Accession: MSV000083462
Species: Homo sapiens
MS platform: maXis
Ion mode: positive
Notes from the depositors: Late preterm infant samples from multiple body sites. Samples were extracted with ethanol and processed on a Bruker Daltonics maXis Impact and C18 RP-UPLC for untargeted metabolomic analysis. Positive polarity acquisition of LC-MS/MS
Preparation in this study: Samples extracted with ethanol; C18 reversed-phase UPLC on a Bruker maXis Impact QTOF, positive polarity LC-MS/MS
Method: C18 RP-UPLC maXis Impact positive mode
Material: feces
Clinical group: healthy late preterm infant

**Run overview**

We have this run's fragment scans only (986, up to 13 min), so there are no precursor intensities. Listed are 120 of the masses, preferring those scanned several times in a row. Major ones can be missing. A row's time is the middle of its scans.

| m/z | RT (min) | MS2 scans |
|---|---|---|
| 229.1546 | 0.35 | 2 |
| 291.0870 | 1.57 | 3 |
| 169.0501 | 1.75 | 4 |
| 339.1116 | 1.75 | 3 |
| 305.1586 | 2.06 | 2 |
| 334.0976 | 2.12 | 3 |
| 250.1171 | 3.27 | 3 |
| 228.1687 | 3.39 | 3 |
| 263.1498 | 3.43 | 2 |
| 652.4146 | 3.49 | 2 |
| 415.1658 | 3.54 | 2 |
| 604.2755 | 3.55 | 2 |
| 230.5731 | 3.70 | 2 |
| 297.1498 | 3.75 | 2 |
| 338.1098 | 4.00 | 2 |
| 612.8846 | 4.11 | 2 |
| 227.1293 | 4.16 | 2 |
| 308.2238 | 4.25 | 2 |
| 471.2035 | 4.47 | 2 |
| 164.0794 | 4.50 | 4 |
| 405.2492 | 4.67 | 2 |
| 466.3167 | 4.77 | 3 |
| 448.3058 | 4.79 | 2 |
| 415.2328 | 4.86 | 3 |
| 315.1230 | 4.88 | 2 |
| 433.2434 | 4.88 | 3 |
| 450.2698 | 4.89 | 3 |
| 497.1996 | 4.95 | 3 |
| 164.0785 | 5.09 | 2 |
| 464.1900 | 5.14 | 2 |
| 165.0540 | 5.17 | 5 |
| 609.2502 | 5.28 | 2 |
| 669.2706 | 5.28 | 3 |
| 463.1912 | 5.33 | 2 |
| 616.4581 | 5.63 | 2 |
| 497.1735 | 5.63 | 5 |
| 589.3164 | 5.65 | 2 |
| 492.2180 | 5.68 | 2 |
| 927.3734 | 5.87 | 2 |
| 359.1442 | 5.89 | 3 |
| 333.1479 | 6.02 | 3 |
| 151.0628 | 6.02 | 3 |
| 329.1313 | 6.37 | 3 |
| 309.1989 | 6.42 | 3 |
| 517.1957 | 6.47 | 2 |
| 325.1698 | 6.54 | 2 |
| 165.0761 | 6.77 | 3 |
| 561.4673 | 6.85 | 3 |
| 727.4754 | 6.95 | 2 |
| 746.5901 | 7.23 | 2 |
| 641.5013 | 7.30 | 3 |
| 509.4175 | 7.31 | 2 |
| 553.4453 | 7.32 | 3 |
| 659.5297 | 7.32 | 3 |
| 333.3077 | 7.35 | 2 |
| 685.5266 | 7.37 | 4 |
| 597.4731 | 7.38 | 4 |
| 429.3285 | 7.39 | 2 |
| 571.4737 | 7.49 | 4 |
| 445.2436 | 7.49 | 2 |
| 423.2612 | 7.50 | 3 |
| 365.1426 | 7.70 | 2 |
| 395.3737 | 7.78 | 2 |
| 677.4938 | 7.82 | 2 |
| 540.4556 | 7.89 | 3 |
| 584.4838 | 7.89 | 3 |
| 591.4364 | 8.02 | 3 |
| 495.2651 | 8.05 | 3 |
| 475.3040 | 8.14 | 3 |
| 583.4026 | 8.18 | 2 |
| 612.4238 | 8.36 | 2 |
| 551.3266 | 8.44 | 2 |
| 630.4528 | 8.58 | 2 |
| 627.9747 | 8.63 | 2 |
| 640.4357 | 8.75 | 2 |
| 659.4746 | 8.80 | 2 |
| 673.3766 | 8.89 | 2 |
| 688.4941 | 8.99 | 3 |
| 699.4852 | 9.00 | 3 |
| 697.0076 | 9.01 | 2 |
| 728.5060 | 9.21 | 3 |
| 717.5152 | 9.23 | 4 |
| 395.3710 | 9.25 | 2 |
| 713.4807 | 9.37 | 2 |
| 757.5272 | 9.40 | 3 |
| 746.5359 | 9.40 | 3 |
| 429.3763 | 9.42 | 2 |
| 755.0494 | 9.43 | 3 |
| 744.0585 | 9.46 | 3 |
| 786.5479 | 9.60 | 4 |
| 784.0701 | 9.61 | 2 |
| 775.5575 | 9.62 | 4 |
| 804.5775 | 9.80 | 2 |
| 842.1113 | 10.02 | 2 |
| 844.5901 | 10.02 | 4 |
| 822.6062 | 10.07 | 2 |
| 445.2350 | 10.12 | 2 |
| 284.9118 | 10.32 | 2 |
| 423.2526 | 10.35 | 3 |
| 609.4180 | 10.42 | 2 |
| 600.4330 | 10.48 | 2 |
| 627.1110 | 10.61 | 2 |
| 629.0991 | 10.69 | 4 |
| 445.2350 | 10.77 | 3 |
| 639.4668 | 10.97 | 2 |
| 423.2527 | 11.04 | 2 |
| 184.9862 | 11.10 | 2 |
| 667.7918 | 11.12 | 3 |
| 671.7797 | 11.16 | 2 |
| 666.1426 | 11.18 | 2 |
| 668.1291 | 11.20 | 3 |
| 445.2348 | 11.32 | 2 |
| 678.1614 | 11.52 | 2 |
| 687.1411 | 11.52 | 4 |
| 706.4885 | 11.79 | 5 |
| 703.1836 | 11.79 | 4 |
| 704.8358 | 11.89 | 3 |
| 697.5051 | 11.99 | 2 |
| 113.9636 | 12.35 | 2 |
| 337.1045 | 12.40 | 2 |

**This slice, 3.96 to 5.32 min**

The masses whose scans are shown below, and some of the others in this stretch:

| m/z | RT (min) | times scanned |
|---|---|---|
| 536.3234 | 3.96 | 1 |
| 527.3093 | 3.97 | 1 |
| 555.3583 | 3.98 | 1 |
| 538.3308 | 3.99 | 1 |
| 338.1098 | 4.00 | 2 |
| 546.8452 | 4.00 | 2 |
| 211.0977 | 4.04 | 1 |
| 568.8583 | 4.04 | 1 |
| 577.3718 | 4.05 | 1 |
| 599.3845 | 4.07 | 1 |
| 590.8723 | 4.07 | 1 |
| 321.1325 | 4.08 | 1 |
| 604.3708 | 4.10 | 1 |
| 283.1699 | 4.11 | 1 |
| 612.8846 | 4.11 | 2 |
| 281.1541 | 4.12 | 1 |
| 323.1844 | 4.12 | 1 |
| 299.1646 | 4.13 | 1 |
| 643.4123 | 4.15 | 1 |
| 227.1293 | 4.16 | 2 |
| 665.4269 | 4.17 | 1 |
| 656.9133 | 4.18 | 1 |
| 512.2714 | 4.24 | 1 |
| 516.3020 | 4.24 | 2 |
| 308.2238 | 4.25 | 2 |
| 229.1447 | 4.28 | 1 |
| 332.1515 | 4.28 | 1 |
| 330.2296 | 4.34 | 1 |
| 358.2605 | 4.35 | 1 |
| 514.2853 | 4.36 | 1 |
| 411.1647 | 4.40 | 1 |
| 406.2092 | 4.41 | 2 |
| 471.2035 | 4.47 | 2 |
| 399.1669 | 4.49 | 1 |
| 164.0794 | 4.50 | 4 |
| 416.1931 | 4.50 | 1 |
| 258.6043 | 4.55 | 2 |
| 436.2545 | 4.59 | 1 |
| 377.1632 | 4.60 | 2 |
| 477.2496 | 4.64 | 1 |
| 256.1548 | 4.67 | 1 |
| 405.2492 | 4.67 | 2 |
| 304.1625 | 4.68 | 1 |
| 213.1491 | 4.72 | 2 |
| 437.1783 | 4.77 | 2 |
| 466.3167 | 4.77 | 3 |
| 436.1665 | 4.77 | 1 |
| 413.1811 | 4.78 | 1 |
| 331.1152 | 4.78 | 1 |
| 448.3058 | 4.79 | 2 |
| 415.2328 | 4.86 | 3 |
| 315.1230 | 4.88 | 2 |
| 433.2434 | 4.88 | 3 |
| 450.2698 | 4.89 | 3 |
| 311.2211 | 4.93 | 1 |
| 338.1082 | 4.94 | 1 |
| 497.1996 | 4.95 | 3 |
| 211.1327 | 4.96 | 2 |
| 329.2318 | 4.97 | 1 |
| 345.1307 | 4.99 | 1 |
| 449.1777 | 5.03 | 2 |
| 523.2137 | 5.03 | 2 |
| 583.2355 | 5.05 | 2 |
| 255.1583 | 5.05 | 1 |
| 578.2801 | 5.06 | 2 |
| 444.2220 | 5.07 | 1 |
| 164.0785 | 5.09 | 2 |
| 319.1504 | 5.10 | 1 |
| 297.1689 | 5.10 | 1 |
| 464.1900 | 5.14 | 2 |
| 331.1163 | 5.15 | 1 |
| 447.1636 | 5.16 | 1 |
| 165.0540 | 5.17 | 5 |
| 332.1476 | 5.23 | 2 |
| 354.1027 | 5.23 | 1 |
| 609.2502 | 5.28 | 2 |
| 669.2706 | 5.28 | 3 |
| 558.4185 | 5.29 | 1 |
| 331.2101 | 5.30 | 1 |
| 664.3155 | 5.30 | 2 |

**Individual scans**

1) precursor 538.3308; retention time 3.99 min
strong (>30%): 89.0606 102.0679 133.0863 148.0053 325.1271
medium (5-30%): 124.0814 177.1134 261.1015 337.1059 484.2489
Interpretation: Fragments with one fitting formula: 89.0606 C4H9O2+. Commonly read as 89.0606 (polyethylene glycol unit), though other structures fit. No confident formula. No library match.

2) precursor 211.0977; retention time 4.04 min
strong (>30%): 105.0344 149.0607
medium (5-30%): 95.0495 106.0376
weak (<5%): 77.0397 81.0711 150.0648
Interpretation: Likely 2-(2-Hydroxyethoxy)ethyl benzoate, O=C(OCCOCCO)c1ccccc1 (C11H14O4, [M+H]+). Estimated probability 0.75. Class: Benzene and substituted derivatives.
Peaks: 77.0397 C6H5+ phenyl | 95.0495 C6H7O+ loss of C5H8O3 | 105.0344 C7H5O+ benzoyl | 149.0607 C9H9O2+ (*CCOC(=O)c1ccccc1)
Structure candidates for C11H14O4 [M+H]+, most likely first: 2-(2-Hydroxyethoxy)ethyl benzoate, O=C(OCCOCCO)c1ccccc1 0.75 | not listed 0.25

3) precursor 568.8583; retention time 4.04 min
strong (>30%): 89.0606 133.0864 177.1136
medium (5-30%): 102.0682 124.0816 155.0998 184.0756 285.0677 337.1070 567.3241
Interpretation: Fragments with one fitting formula: 89.0606 C4H9O2+. Commonly read as 89.0606 (polyethylene glycol unit), though other structures fit. No confident formula. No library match.

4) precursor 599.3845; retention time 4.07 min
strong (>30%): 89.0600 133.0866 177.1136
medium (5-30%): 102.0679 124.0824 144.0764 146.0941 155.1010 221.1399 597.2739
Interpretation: Fragments with one fitting formula: 144.0764 C5H10N3O2+, 89.0600 C4H9O2+. Commonly read as 89.0600 (polyethylene glycol unit), though other structures fit. No confident formula. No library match.

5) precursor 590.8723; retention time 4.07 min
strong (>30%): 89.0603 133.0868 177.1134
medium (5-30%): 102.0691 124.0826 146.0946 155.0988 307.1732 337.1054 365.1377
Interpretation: Fragments with one fitting formula: 133.0868 C6H13O3+, 89.0603 C4H9O2+. Commonly read as 133.0868 (polyethylene glycol unit), 89.0603 (polyethylene glycol unit), though other structures fit. No confident formula. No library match.

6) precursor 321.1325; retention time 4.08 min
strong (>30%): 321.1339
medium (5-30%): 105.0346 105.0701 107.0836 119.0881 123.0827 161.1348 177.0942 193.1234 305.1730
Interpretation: Tentative composition C17H21O6+. A better scan would help confirm this.

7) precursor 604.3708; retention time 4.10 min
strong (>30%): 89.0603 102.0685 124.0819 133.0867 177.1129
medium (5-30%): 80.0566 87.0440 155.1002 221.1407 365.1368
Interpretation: Fragments with one fitting formula: 89.0603 C4H9O2+, 87.0440 C4H7O2+. Commonly read as 89.0603 (polyethylene glycol unit), though other structures fit. No confident formula. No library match.

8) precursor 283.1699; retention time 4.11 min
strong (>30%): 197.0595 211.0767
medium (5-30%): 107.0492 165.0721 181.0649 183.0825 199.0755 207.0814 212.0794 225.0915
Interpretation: Tentative composition C19H23O2+. Estimated probability 0.64.
Peaks: 107.0492 C7H7O+ loss of C12H16O | 181.0649 C13H9O+ loss of C6H14O | 197.0595 C13H9O2+ loss of C6H14 | 199.0755 C13H11O2+ loss of C6H12 | 211.0767 C14H11O2+ loss of C5H12 | 225.0915 C15H13O2+ loss of C4H10

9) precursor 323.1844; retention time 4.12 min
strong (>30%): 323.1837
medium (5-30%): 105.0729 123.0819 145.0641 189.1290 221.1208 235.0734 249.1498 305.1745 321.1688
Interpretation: Mass differences fit H2O to 305.1745. Fragments with one fitting formula: 123.0819 C8H11O+. No confident formula. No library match.

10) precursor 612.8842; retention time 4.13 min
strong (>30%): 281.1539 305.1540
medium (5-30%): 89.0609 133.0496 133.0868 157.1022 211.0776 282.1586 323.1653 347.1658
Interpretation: Fragments with one fitting formula: 157.1022 C12H13+, 133.0868 C6H13O3+, 89.0609 C4H9O2+. Commonly read as 133.0868 (polyethylene glycol unit), though other structures fit. No confident formula. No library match.

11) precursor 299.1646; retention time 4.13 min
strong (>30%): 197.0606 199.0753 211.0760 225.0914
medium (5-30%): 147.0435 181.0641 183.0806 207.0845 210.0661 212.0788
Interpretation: Tentatively Oc1ccc2cc1-c1cc(ccc1O)CCC(O)CCCC2 or a related isomer (C19H22O3, [M+H]+). Estimated probability 0.52.
Peaks: 147.0435 C9H7O2+ loss of C10H16O | 183.0806 C13H11O+ loss of C6H12O2 | 197.0606 C13H9O2+ loss of C6H14O | 199.0753 C13H11O2+ loss of C6H12O | 211.0760 C14H11O2+ loss of C5H12O | 225.0914 C15H13O2+ loss of C4H10O
Structure candidates for C19H22O3 [M+H]+, most likely first: Oc1ccc2cc1-c1cc(ccc1O)CCC(O)CCCC2 0.41 | Acerogenin B, Oc1ccc2cc1Oc1ccc(cc1)CCCCC(O)CC2 0.06 | not listed 0.53

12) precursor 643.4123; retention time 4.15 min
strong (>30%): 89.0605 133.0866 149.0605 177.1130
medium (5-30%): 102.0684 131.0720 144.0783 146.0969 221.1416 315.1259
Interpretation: Fragments with one fitting formula: 146.0969 C10H12N+, 89.0605 C4H9O2+. Commonly read as 89.0605 (polyethylene glycol unit), though other structures fit. No confident formula. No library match.

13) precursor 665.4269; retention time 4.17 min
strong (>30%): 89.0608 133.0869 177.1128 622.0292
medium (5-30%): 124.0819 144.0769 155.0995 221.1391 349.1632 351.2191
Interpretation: Fragments with one fitting formula: 144.0769 C5H10N3O2+, 133.0869 C6H13O3+, 89.0608 C4H9O2+. Commonly read as 133.0869 (polyethylene glycol unit), 89.0608 (polyethylene glycol unit), though other structures fit. No confident formula. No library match.

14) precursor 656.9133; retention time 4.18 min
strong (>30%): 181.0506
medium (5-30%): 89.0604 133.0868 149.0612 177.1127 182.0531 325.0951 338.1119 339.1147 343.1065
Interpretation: Fragments with one fitting formula: 133.0868 C6H13O3+, 89.0604 C4H9O2+. No confident formula. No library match.

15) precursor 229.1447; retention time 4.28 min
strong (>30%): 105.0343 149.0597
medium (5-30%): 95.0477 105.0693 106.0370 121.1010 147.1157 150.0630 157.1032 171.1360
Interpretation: Likely formula C12H20O4 ([M+H]+, ion C12H21O4+). Estimated probability 0.89.
Peaks: 105.0343 C7H5O+ | 105.0693 C8H9+ | 121.1010 C9H13+ loss of C3H8O4 | 149.0597 C9H9O2+

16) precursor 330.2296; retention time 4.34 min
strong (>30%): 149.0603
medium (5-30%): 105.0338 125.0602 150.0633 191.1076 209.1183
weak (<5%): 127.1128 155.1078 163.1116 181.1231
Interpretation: Likely formula C17H28O5 ([M+NH4]+, ion C17H32NO5+). A better scan would help confirm this. Estimated probability 0.76.
Peaks: 105.0338 C7H5O+ | 125.0602 C7H9O2+ | 149.0603 C9H9O2+

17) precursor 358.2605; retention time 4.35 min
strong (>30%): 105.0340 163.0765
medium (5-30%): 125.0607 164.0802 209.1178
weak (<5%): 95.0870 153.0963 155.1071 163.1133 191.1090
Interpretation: Composition C19H36NO5+; not identified further. A better scan would help confirm this. Estimated probability 0.92.
Peaks: 105.0340 C7H5O+ | 125.0607 C7H9O2+ | 163.0765 C10H11O2+ | 163.1133 C11H15O+

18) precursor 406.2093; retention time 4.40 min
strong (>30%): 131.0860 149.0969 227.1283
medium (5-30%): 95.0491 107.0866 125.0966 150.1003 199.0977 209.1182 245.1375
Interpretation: Likely formula C18H28O9 ([M+NH4]+, ion C18H32NO9+). Estimated probability 0.73.
Peaks: 95.0491 C6H7O+ | 107.0866 C8H11+ | 125.0966 C8H13O+ | 131.0860 C10H11+ | 149.0969 C10H13O+ | 199.0977 C10H15O4+ | 209.1182 C12H17O3+ loss of C6H15NO6 | 227.1283 C12H19O4+ loss of C6H13NO5 | 245.1375 C12H21O5+ loss of C6H11NO4

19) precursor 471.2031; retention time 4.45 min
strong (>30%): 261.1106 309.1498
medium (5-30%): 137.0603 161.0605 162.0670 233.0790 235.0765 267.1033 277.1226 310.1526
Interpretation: Likely formula C24H32O8 ([M+Na]+, ion C24H32NaO8+). A better scan would help confirm this. Estimated probability 0.73.
Peaks: 137.0603 C8H9O2+ | 161.0605 C10H9O2+ | 162.0670 C10H10O2+• | 233.0790 C11H14NaO4+ | 235.0765 C16H11O2+ | 261.1106 C13H18NaO4+ | 267.1033 C17H15O3+ | 277.1226 C17H18NaO2+ loss of C7H14O6 | 309.1498 C20H21O3+

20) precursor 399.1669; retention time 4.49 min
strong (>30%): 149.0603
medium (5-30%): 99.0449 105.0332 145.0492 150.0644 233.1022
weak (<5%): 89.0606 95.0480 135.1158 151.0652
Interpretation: Likely formula C19H26O9 ([M+H]+, ion C19H27O9+). Estimated probability 0.87. Class: Benzene and substituted derivatives.
Peaks: 99.0449 C5H7O2+ | 105.0332 C7H5O+ | 145.0492 C6H9O4+ | 149.0603 C9H9O2+ | 233.1022 C10H17O6+ loss of C9H10O3
Structure candidates for C19H26O9 [M+H]+, most likely first: O=C(O)CCC(=O)OCCOCCOCCOCCOC(=O)c1ccccc1 (in silico) 0.20 | not listed 0.80

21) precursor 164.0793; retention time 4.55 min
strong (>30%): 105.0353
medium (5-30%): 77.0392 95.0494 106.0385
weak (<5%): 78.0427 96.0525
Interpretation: Composition C10H11O2+; not identified further. What was isolated is the M+1 isotope of that ion.

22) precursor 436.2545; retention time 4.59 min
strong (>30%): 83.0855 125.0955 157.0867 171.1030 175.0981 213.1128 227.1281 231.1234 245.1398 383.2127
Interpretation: Tentative composition C20H38NO9+.
Peaks: 83.0855 C6H11+ | 125.0955 C8H13O+ | 157.0867 C8H13O3+ | 171.1030 C9H15O3+ | 175.0981 C8H15O4+ | 213.1128 C11H17O4+ | 227.1281 C12H19O4+ | 231.1234 C11H19O5+ | 245.1398 C12H21O5+ loss of C8H17NO4

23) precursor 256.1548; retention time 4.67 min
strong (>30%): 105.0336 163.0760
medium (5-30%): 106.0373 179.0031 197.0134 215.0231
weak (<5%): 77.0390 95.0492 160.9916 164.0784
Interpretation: Likely formula C13H18O4 ([M+NH4]+, ion C13H22NO4+). Estimated probability 0.77. Class: Benzene and substituted derivatives.
Peaks: 105.0336 C7H5O+ | 163.0760 C10H11O2+

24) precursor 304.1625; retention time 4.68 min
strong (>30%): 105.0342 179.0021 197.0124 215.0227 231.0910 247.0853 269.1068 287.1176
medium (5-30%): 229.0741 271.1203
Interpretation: No confident formula. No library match.

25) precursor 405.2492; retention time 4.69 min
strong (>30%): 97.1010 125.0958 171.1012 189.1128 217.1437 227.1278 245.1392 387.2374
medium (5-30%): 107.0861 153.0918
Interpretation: Tentative composition C20H37O8+.
Peaks: 97.1010 C7H13+ | 107.0861 C8H11+ | 125.0958 C8H13O+ | 153.0918 C9H13O2+ | 171.1012 C9H15O3+ | 189.1128 C9H17O4+ | 217.1437 C11H21O4+ loss of C9H16O4 | 227.1278 C12H19O4+ loss of C8H18O4 | 245.1392 C12H21O5+ loss of C8H16O3 | 387.2374 C20H35O7+ loss of H2O

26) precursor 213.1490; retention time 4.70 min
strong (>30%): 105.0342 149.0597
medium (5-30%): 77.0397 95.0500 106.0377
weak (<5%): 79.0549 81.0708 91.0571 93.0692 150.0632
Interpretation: Composition C12H21O3+; not identified further. A better scan would help confirm this. Estimated probability 0.97.
Peaks: 77.0397 C6H5+ | 79.0549 C6H7+ loss of C6H14O3 | 81.0708 C6H9+ loss of C6H12O3 | 93.0692 C7H9+ loss of C5H12O3 | 95.0500 C6H7O+ loss of C6H14O2 | 105.0342 C7H5O+

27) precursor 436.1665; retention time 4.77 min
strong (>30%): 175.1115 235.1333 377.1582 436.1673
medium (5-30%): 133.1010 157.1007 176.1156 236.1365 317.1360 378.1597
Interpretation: Fragments with one fitting formula: 133.1010 C10H13+. No confident formula. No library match.

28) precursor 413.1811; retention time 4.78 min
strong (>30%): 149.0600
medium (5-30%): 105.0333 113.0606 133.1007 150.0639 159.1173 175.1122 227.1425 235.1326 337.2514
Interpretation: Tentative composition C20H29O9+. Estimated probability 0.56.
Peaks: 105.0333 C7H5O+ | 113.0606 C6H9O2+ | 133.1007 C10H13+ | 149.0600 C9H9O2+ | 159.1173 C12H15+ | 175.1122 C12H15O+ | 227.1425 C16H19O+ loss of C4H10O8 | 235.1326 C14H19O3+ loss of C6H10O6
Structure candidates for C20H28O9 [M+H]+, most likely first: O=C(O)CCCC(=O)OCCOCCOCCOCCOC(=O)c1ccccc1 (in silico) 0.12 | not listed 0.88

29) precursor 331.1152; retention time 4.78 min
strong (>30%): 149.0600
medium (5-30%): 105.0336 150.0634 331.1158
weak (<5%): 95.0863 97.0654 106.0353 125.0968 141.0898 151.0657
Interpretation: Likely formula C16H20O6 ([M+Na]+, ion C16H20NaO6+). Estimated probability 0.84.
Peaks: 105.0336 C7H5O+ | 149.0600 C9H9O2+ loss of C7H11NaO4 | 331.1158 precursor
Structure candidates for C16H20O6 [M+Na]+, most likely first: 2-[2-(2-prop-2-enoyloxyethoxy)ethoxy]ethyl benzoate, C=CC(=O)OCCOCCOCCOC(=O)c1ccccc1 0.09 | CCOC(=O)CC1(C2(c3ccccc3)OCCO2)OCCO1 0.08 | not listed 0.83

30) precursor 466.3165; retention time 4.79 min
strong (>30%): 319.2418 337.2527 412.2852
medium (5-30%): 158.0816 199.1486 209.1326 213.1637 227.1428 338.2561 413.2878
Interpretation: [M+H]+ of glycocholic acid (C26H43NO6); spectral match. CC(CCC(=O)NCC(=O)O)C1CCC2C3C(O)CC4CC(O)CCC4(C)C3CC(O)C12C.
Peaks: 158.0816 C7H12NO3+ (*C(C)CCC(=O)NCC(=O)O) | 199.1486 C15H19+ | 209.1326 C16H17+ | 213.1637 C16H21+ | 227.1428 C16H19O+ | 319.2418 C24H31+ | 337.2527 C24H33O+ | 412.2852 C26H38NO3+ loss of 3 H2O

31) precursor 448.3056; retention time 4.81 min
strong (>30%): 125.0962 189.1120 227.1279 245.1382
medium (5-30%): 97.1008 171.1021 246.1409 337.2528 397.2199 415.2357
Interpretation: Appears at about the same time as scan 30, and together they fit one molecule, C26H43NO6, as [M+H]+ there and [M+H-H2O]+ here. That would make the ion C26H42NO5+.
Peaks: 97.1008 C7H13+ | 125.0962 C8H13O+ | 171.1021 C9H15O3+ | 189.1120 C9H17O4+ | 227.1279 C12H19O4+ | 245.1382 C12H21O5+ | 337.2528 C24H33O+

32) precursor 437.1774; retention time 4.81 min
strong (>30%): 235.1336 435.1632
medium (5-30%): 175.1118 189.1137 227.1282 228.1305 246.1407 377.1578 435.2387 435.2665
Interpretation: Likely formula C20H30O9 ([M+Na]+, ion C20H30NaO9+). Estimated probability 0.71.
Peaks: 175.1118 C12H15O+ | 189.1137 C9H17O4+ | 227.1282 C12H19O4+ | 235.1336 C14H19O3+ | 246.1407 C19H18+• | 377.1578 C18H26NaO7+ loss of C2H4O2

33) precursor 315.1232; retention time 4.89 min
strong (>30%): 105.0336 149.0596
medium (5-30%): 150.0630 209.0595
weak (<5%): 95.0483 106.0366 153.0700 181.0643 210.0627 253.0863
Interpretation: [M+H]+ of C18H18O5; best candidate, uncertain: Diethylene glycol dibenzoate, O=C(OCCOCCOC(=O)c1ccccc1)c1ccccc1. Estimated probability 0.52.
Peaks: 105.0336 C7H5O+ | 149.0596 C9H9O2+ loss of C9H10O3 | 209.0595 C14H9O2+ loss of C4H10O3
Structure candidates for C18H18O5 [M+H]+, most likely first: Diethylene glycol dibenzoate, O=C(OCCOCCOC(=O)c1ccccc1)c1ccccc1 0.52 | O=C(OCCOCCO)c1ccc(C(=O)c2ccccc2)cc1 (in silico) 0.08 | not listed 0.40

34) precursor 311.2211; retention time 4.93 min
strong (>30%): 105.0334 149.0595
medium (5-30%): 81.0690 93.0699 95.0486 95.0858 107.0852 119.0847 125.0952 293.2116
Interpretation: Likely formula C18H30O4 ([M+H]+, ion C18H31O4+). Estimated probability 0.85.
Peaks: 93.0699 C7H9+ | 95.0486 C6H7O+ | 95.0858 C7H11+ | 105.0334 C7H5O+ | 107.0852 C8H11+ | 149.0595 C9H9O2+ | 293.2116 C18H29O3+ loss of H2O

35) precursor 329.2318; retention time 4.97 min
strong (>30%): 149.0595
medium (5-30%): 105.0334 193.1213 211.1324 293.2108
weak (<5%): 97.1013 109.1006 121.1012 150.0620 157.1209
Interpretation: Likely formula C18H32O5 ([M+H]+, ion C18H33O5+). Estimated probability 0.81.
Peaks: 105.0334 C7H5O+ | 109.1006 C8H13+ | 121.1012 C9H13+ | 149.0595 C9H9O2+ | 211.1324 C12H19O3+ loss of C6H14O2 | 293.2108 C18H29O3+ loss of 2 H2O

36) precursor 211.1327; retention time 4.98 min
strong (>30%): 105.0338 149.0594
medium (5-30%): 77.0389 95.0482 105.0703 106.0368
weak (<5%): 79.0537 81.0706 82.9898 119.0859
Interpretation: Likely formula C12H18O3 ([M+H]+, ion C12H19O3+). Estimated probability 0.85.
Peaks: 77.0389 C6H5+ loss of C6H14O3 | 105.0338 C7H5O+ | 105.0703 C8H9+ loss of C4H10O3 | 119.0859 C9H11+ loss of C3H8O3 | 149.0594 C9H9O2+

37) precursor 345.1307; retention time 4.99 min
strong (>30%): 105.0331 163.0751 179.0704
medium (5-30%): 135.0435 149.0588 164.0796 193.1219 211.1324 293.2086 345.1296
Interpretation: No confident formula. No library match.

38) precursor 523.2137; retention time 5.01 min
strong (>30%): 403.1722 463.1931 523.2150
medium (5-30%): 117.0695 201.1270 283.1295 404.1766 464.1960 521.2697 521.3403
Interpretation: Likely formula C24H36O11 ([M+Na]+, ion C24H36NaO11+). Estimated probability 0.89.
Peaks: 117.0695 C9H9+ | 283.1295 C16H20NaO3+ | 403.1722 C20H28NaO7+ loss of C4H8O4 | 463.1931 C22H32NaO9+ loss of C2H4O2 | 523.2150 precursor

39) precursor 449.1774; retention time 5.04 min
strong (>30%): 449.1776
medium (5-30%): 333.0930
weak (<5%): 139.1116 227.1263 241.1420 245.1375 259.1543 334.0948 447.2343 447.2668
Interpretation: Tentative composition C21H30NaO9+. A better scan would help confirm this.

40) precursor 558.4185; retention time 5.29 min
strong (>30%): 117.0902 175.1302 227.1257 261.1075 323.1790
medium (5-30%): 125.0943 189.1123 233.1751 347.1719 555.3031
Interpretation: No confident formula. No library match.

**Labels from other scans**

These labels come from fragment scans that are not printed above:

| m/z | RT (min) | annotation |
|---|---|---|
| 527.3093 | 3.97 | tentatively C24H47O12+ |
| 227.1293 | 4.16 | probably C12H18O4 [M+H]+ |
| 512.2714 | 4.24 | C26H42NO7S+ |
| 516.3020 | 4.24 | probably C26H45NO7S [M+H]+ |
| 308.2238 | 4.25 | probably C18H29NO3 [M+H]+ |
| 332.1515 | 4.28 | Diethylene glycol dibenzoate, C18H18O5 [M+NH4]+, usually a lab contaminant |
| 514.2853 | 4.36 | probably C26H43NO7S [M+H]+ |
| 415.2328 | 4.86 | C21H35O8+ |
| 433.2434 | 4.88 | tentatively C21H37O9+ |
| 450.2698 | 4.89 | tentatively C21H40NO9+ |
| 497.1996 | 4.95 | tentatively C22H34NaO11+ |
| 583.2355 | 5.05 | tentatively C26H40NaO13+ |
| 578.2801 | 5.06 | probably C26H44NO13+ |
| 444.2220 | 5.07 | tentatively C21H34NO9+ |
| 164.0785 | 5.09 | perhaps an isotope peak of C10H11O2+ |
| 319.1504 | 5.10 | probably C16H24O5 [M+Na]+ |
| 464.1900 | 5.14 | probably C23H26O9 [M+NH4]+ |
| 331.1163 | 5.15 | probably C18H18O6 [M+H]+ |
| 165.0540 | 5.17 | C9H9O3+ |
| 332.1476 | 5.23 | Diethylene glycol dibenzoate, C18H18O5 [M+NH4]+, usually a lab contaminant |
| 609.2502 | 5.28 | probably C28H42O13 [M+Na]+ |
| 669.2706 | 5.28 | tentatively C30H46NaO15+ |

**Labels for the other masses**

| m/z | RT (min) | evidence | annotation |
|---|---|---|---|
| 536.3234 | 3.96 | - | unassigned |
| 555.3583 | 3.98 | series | probably an ethoxylated polymer, one of a series with steps of C2H4O |
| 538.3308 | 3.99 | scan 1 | unassigned |
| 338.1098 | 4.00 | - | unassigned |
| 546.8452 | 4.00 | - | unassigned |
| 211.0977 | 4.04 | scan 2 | likely 2-(2-Hydroxyethoxy)ethyl benzoate, C11H14O4 [M+H]+, usually a lab contaminant |
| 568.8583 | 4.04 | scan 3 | unassigned |
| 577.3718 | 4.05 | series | probably an ethoxylated polymer, one of a series with steps of C2H4O |
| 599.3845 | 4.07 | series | probably an ethoxylated polymer, one of a series with steps of C2H4O |
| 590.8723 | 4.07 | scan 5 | unassigned |
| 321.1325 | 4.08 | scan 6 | tentatively C17H21O6+ |
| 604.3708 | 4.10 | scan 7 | unassigned |
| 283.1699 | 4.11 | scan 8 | tentatively C19H23O2+ |
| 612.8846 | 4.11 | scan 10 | unassigned |
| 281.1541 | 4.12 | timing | probably [M+H-H2O]+ of the molecule that gives 299.1646 (tentatively Oc1ccc2cc1-c1cc(ccc1O)CCC(O)CCCC2 or an isomer) |
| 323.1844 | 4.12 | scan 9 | unassigned |
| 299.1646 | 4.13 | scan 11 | tentatively Oc1ccc2cc1-c1cc(ccc1O)CCC(O)CCCC2 or an isomer, C19H22O3 [M+H]+ |
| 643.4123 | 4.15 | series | probably an ethoxylated polymer, one of a series with steps of C2H4O |
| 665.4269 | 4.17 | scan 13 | unassigned |
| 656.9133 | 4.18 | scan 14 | unassigned |
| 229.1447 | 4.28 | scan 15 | probably C12H20O4 [M+H]+ |
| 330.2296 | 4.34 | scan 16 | probably C17H28O5 [M+NH4]+ |
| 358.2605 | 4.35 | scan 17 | probably C19H36NO5+ |
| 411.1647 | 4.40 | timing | probably [M+Na]+ of the molecule that gives 406.2092 (C18H28O9) |
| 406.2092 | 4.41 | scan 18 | probably C18H28O9 [M+NH4]+ |
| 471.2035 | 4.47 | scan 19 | probably C24H32O8 [M+Na]+ |
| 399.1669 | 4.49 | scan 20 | probably C19H26O9 [M+H]+ |
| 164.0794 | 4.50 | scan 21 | perhaps an isotope peak of C10H11O2+ |
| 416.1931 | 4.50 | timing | probably [M+NH4]+ of the molecule that gives 399.1669 (C19H26O9) |
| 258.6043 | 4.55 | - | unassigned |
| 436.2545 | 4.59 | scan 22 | tentatively C20H38NO9+ |
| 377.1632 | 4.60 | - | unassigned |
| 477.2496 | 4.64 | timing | probably [2M+H]+ of the molecule that gives 256.1548 (C13H18O4) |
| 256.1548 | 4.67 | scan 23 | probably C13H18O4 [M+NH4]+ |
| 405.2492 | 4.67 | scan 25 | tentatively C20H37O8+ |
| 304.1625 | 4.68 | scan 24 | unassigned |
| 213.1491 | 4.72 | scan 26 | probably C12H21O3+ |
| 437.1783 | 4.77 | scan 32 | probably C20H30O9 [M+Na]+ |
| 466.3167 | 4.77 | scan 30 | putatively glycocholic acid, C26H43NO6 [M+H]+ |
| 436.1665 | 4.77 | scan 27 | unassigned |
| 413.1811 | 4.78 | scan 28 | tentatively C20H29O9+ |
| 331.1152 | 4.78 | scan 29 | probably C16H20O6 [M+Na]+ |
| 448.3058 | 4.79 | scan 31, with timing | probably [M+H-H2O]+ of the molecule that gives 466.3167 (putatively glycocholic acid) |
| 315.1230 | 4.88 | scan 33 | tentatively Diethylene glycol dibenzoate, C18H18O5 [M+H]+, usually a lab contaminant |
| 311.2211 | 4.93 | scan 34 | probably C18H30O4 [M+H]+ |
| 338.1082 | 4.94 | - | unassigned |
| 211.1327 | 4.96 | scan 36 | probably C12H18O3 [M+H]+ |
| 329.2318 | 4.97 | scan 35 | probably C18H32O5 [M+H]+ |
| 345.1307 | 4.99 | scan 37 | unassigned |
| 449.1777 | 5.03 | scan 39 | tentatively C21H30NaO9+ |
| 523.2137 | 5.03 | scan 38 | probably C24H36O11 [M+Na]+ |
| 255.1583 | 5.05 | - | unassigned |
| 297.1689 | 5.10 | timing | probably [M+H]+ of the molecule that gives 319.1504 (C16H24O5) |
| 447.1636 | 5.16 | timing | probably [M+H]+ of the molecule that gives 464.1900 (C23H26O9) |
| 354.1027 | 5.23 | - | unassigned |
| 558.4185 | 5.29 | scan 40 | unassigned |
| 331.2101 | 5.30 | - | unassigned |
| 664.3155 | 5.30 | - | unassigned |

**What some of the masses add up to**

- At 4.13 min, 2 masses probably come from one molecule, tentatively Oc1ccc2cc1-c1cc(ccc1O)CCC(O)CCCC2 or an isomer (C19H22O3): 299.1646 [M+H]+ and 281.1541 [M+H-H2O]+.
- At 4.41 min, 2 masses probably come from one molecule, C18H28O9: 406.2092 [M+NH4]+ and 411.1647 [M+Na]+.
- At 4.49 min, 2 masses probably come from one molecule, C19H26O9: 399.1669 [M+H]+ and 416.1931 [M+NH4]+.
- At 4.67 min, 2 masses probably come from one molecule, C13H18O4: 256.1548 [M+NH4]+ and 477.2496 [2M+H]+.
- At 4.77 min, 2 masses probably come from one molecule, putatively glycocholic acid (C26H43NO6): 466.3167 [M+H]+ and 448.3058 [M+H-H2O]+.
- At 5.10 min, 2 masses probably come from one molecule, C16H24O5: 319.1504 [M+Na]+ and 297.1689 [M+H]+.
- At 5.14 min, 2 masses probably come from one molecule, C23H26O9: 464.1900 [M+NH4]+ and 447.1636 [M+H]+.